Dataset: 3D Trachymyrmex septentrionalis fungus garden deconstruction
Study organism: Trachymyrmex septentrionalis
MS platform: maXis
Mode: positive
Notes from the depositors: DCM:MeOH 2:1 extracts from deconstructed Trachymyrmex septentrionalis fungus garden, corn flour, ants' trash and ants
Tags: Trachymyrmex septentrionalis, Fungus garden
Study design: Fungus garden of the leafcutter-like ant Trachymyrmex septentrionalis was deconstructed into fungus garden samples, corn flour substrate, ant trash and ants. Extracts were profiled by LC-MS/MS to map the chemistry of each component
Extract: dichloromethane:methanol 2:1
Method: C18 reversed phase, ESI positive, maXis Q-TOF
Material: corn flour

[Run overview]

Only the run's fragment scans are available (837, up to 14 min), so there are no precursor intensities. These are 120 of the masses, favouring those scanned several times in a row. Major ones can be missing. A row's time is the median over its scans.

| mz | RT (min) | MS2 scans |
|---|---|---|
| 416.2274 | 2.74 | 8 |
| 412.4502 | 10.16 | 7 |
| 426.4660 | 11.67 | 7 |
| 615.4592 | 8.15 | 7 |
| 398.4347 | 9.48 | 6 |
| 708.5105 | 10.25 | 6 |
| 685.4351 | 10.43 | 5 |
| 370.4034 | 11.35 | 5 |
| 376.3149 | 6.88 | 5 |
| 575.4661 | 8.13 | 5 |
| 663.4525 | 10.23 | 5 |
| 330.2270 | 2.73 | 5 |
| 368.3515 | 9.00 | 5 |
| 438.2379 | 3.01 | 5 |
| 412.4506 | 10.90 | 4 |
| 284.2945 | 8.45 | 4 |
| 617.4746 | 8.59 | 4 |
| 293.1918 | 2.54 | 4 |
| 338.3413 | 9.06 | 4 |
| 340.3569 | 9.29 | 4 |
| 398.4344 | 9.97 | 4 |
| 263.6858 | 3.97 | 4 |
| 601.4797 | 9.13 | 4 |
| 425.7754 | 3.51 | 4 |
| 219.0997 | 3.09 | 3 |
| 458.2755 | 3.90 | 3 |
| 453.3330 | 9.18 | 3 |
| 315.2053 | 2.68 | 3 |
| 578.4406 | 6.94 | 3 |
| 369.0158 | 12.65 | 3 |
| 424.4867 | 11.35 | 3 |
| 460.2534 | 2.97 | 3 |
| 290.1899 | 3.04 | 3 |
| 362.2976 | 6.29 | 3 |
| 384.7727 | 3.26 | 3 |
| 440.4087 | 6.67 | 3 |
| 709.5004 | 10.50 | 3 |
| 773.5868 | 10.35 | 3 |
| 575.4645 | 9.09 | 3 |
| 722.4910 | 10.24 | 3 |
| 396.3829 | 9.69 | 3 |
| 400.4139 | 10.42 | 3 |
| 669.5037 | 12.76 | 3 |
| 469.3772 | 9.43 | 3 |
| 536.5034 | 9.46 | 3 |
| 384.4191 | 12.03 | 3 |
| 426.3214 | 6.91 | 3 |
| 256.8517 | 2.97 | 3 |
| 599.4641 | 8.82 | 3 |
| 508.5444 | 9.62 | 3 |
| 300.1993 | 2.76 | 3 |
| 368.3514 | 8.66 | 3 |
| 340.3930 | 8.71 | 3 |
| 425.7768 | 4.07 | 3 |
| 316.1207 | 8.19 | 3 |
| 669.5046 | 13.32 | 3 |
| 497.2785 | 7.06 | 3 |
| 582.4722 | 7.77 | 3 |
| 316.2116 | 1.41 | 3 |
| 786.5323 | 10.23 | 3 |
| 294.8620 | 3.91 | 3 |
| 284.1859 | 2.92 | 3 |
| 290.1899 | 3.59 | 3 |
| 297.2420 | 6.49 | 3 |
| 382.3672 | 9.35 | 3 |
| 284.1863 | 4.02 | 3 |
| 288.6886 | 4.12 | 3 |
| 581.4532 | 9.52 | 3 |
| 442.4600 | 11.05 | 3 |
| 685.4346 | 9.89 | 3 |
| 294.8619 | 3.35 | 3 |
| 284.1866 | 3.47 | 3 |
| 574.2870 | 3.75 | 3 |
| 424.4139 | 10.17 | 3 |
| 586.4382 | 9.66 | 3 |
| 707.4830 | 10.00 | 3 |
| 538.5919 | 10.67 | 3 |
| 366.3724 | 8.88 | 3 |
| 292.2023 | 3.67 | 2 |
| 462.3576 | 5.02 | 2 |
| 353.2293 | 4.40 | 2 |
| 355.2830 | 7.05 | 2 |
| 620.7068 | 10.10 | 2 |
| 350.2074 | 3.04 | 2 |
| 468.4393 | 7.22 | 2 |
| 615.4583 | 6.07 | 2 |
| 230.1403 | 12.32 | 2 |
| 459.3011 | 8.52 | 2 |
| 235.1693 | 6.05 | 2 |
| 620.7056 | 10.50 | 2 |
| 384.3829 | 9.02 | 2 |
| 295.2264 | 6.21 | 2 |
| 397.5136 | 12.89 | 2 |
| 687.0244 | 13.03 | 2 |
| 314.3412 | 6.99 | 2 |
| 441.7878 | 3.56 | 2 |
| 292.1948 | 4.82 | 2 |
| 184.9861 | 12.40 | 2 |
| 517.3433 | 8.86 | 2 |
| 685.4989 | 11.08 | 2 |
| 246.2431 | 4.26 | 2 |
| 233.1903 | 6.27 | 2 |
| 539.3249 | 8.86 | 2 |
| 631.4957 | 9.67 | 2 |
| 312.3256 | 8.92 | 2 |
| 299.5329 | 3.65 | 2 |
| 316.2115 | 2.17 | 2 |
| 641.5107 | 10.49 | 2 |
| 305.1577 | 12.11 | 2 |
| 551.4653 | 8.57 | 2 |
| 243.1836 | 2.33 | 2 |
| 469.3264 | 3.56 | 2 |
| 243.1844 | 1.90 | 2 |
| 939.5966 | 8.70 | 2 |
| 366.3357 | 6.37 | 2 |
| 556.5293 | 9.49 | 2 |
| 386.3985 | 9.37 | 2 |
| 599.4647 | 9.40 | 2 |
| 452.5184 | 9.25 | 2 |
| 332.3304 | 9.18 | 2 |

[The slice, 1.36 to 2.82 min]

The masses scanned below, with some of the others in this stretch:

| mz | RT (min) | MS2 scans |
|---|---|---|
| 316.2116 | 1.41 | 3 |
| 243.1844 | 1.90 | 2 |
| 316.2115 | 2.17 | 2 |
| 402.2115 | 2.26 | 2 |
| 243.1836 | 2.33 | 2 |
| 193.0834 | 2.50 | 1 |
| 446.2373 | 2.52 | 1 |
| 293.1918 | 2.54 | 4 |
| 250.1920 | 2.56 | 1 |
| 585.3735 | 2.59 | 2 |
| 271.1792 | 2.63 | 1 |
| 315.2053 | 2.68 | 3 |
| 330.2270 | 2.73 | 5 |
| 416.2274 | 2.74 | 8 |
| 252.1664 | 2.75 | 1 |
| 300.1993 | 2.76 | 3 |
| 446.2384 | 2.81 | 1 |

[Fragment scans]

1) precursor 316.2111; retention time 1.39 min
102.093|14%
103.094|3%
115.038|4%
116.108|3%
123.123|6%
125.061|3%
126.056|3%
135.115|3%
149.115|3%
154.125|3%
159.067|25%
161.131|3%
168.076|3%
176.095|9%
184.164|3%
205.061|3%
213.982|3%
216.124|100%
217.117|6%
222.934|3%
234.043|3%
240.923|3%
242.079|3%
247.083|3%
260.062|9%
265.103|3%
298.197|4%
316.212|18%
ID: Tentatively COC(=O)CCC(=O)OCCN1C(C)(C)CC(O)CC1(C)C (C16H29NO5, [M+H]+). (p = 0.67). Likely class: Fatty Acyls. A better scan would help confirm this.
Fragment ions: m/z 159.067 C10H9NO+•; m/z 216.124 C10H18NO4+; m/z 316.212 C16H30NO5+ precursor
Ranked candidates for C16H29NO5 [M+H]+: COC(=O)CCC(=O)OCCN1C(C)(C)CC(O)CC1(C)C (0.67); C=C(CC(=O)OC)OOCCN1C(C)(C)CC(O)CC1(C)C (0.03); none of these (0.30)

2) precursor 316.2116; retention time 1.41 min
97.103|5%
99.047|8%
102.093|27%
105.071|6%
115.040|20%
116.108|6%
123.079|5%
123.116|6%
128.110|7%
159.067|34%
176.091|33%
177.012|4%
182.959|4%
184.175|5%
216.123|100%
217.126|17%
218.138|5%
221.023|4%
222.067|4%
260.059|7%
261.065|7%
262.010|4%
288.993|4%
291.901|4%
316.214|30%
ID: Tentatively COC(=O)CCC(=O)OCCN1C(C)(C)CC(O)CC1(C)C (C16H29NO5, [M+H]+). (p = 0.67). Likely class: Fatty Acyls. A better scan would help confirm this.
Fragment ions: m/z 105.071 C8H9+; m/z 115.040 C5H7O3+; m/z 116.108 C6H14NO+; m/z 176.091 C7H14NO4+; m/z 216.123 C10H18NO4+; m/z 218.138 C10H20NO4+ (loss of C6H10O); m/z 316.214 C16H30NO5+ precursor
Ranked candidates for C16H29NO5 [M+H]+: COC(=O)CCC(=O)OCCN1C(C)(C)CC(O)CC1(C)C (0.67); C=C(CC(=O)OC)OOCCN1C(C)(C)CC(O)CC1(C)C (0.03); none of these (0.30)

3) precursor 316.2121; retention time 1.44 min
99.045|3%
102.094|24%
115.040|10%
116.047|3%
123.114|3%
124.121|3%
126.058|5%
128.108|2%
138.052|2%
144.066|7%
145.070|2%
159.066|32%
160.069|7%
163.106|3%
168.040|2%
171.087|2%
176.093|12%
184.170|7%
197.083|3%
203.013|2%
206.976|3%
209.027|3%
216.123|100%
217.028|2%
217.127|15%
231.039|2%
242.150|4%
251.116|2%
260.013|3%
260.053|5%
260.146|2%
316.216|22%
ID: [M+H]+ of C16H29NO5, probably COC(=O)CCC(=O)OCCN1C(C)(C)CC(O)CC1(C)C. (p = 0.70). Likely class: Fatty Acyls.
Fragment ions: m/z 115.040 C5H7O3+ from *C(=O)CCC(=O)OC; m/z 144.066 C6H10NO3+; m/z 159.066 C7H11O4+ from *CCOC(=O)CCC(=O)OC; m/z 176.093 C7H14NO4+; m/z 184.170 C11H22NO+ from *CCN1C(C)(C)CC(O)CC1(C)C; m/z 216.123 C10H18NO4+; m/z 316.216 C16H30NO5+ precursor
Ranked candidates for C16H29NO5 [M+H]+: COC(=O)CCC(=O)OCCN1C(C)(C)CC(O)CC1(C)C (0.70); C=C(CC(=O)OC)OOCCN1C(C)(C)CC(O)CC1(C)C (0.03); none of these (0.27)

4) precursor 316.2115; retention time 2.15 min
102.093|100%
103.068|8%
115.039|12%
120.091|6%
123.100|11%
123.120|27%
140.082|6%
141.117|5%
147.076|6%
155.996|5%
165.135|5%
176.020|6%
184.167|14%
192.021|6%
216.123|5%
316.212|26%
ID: Ion formula probably C16H30NO5+. Some main peaks are unassigned, so the spectrum may be mixed.

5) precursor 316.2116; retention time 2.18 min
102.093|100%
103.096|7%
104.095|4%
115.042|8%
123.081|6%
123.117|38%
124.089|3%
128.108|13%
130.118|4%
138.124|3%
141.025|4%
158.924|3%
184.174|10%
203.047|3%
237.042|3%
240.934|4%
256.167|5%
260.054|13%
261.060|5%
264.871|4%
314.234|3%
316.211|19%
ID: The ion is C16H30NO5+. A better scan would help confirm this. Some main peaks are unassigned, so the spectrum may be mixed.

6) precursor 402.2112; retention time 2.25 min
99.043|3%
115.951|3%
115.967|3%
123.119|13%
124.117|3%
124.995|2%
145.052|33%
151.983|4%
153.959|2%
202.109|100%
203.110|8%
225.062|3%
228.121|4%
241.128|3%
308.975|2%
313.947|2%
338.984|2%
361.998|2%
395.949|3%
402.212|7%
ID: C20H28N5O4+; most likely C20H27N5O4 as [M+H]+. No structure assigned. A better scan would help confirm this. (p = 0.70).
Fragment ions: m/z 145.052 C7H5N4+; m/z 402.212 C20H28N5O4+ precursor

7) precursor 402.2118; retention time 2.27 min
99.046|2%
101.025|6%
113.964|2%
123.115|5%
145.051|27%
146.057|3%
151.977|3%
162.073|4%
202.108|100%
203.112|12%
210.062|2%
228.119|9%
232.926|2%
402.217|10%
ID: C20H28N5O4+; most likely C20H27N5O4 as [M+H]+. No structure assigned. A better scan would help confirm this. (p = 0.73).
Fragment ions: m/z 145.051 C7H5N4+; m/z 202.108 C9H16NO4+; m/z 402.217 C20H28N5O4+ precursor

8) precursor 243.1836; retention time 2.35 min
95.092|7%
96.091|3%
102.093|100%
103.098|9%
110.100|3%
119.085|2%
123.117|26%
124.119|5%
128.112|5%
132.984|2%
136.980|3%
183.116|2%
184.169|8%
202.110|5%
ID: Fragments with one fitting formula: 123.117 C9H15+, 102.093 C5H12NO+.

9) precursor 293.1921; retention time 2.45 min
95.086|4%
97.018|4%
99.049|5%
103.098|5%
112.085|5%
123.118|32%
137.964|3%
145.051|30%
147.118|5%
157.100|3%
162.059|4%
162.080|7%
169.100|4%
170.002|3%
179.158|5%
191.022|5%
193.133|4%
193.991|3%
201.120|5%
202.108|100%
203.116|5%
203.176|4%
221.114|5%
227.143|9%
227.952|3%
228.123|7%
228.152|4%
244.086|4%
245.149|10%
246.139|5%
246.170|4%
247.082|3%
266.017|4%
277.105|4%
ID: Fragments with one fitting formula: 123.118 C9H15+, 103.098 C3H11N4+.

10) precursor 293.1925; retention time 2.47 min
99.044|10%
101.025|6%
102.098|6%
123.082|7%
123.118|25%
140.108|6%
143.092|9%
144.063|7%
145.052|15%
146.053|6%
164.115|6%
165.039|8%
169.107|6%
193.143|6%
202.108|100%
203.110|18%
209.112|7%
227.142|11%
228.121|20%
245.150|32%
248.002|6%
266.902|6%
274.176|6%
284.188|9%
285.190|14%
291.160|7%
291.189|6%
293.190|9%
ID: Fragments with one fitting formula: 123.082 C8H11O+.

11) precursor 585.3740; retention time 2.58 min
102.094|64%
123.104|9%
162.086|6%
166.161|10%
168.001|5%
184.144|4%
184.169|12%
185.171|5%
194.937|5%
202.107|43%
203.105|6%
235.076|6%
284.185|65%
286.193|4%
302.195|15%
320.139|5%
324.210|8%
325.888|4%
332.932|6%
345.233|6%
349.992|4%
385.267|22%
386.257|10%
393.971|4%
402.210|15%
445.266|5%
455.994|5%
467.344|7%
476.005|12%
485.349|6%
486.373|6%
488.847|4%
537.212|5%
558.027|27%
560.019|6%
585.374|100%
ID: Ion formula probably C30H53N2O9+. A better scan would help confirm this.

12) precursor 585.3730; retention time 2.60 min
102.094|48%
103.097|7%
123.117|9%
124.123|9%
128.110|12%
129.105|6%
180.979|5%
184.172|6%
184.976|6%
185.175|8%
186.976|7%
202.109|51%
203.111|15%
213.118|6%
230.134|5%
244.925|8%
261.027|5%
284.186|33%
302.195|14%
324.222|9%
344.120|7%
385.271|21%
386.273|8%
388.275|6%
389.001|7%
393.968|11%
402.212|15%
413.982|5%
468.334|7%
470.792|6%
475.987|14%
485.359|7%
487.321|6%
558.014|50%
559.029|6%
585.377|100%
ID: Ion formula probably C30H53N2O9+. A better scan would help confirm this.

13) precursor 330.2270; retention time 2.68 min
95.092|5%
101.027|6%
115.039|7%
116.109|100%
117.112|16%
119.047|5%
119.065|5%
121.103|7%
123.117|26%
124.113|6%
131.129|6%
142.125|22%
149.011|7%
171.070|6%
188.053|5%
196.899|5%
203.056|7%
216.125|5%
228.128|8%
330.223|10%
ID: Ion formula probably C17H32NO5+. A better scan would help confirm this. Some main peaks are unassigned, so the spectrum may be mixed.

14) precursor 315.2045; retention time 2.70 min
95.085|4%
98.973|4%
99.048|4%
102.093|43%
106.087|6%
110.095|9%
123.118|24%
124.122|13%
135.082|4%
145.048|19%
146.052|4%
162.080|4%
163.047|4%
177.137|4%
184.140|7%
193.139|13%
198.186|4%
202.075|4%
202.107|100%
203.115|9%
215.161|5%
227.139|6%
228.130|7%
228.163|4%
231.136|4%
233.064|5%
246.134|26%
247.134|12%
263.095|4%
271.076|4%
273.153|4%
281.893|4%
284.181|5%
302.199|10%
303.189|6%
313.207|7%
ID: Fragments with one fitting formula: 106.087 C4H12NO2+, 102.093 C5H12NO+.

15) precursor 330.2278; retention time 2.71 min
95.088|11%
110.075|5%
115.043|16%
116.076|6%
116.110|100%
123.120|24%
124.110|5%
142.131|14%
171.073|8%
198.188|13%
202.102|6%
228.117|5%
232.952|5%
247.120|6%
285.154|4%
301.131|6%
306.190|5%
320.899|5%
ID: The ion is C17H32NO5+. A better scan would help confirm this. Some main peaks are unassigned, so the spectrum may be mixed.

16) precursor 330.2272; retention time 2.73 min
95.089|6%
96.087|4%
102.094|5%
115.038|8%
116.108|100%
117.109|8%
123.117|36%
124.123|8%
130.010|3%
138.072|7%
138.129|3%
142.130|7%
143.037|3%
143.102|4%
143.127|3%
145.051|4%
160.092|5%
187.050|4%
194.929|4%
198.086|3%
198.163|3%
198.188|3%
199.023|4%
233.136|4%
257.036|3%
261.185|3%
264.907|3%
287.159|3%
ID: Ion formula probably C17H32NO5+. A better scan would help confirm this. (p = 0.73).
Fragment ions: m/z 115.038 C5H7O3+; m/z 116.108 C6H14NO+; m/z 123.117 C9H15+

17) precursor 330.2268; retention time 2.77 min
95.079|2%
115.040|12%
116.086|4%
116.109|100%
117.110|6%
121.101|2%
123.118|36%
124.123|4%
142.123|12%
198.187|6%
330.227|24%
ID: The ion is C17H32NO5+. A better scan would help confirm this. Some main peaks are unassigned, so the spectrum may be mixed.

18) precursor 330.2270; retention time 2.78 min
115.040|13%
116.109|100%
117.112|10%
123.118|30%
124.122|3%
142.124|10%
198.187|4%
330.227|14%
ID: The ion is C17H32NO5+. A better scan would help confirm this. Some main peaks are unassigned, so the spectrum may be mixed.

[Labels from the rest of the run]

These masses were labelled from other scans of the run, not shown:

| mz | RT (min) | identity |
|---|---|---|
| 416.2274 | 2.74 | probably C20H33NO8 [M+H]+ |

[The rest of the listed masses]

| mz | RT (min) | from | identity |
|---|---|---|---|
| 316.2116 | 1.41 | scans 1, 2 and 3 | likely COC(=O)CCC(=O)OCCN1C(C)(C)CC(O)CC1(C)C, C16H29NO5 [M+H]+, usually a lab contaminant |
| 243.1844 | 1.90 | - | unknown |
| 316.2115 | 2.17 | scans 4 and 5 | tentatively C16H30NO5+ (the spectrum may be mixed) |
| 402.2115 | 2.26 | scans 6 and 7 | probably C20H27N5O4 [M+H]+ |
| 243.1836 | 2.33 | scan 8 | unknown |
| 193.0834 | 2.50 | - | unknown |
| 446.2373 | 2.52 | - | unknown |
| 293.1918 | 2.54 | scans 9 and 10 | unknown |
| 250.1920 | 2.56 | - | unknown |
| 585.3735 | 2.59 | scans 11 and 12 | tentatively C30H53N2O9+ |
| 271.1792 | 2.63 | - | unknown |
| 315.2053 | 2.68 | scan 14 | unknown |
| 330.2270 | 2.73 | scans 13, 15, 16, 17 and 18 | tentatively C17H32NO5+ (the spectrum may be mixed) |
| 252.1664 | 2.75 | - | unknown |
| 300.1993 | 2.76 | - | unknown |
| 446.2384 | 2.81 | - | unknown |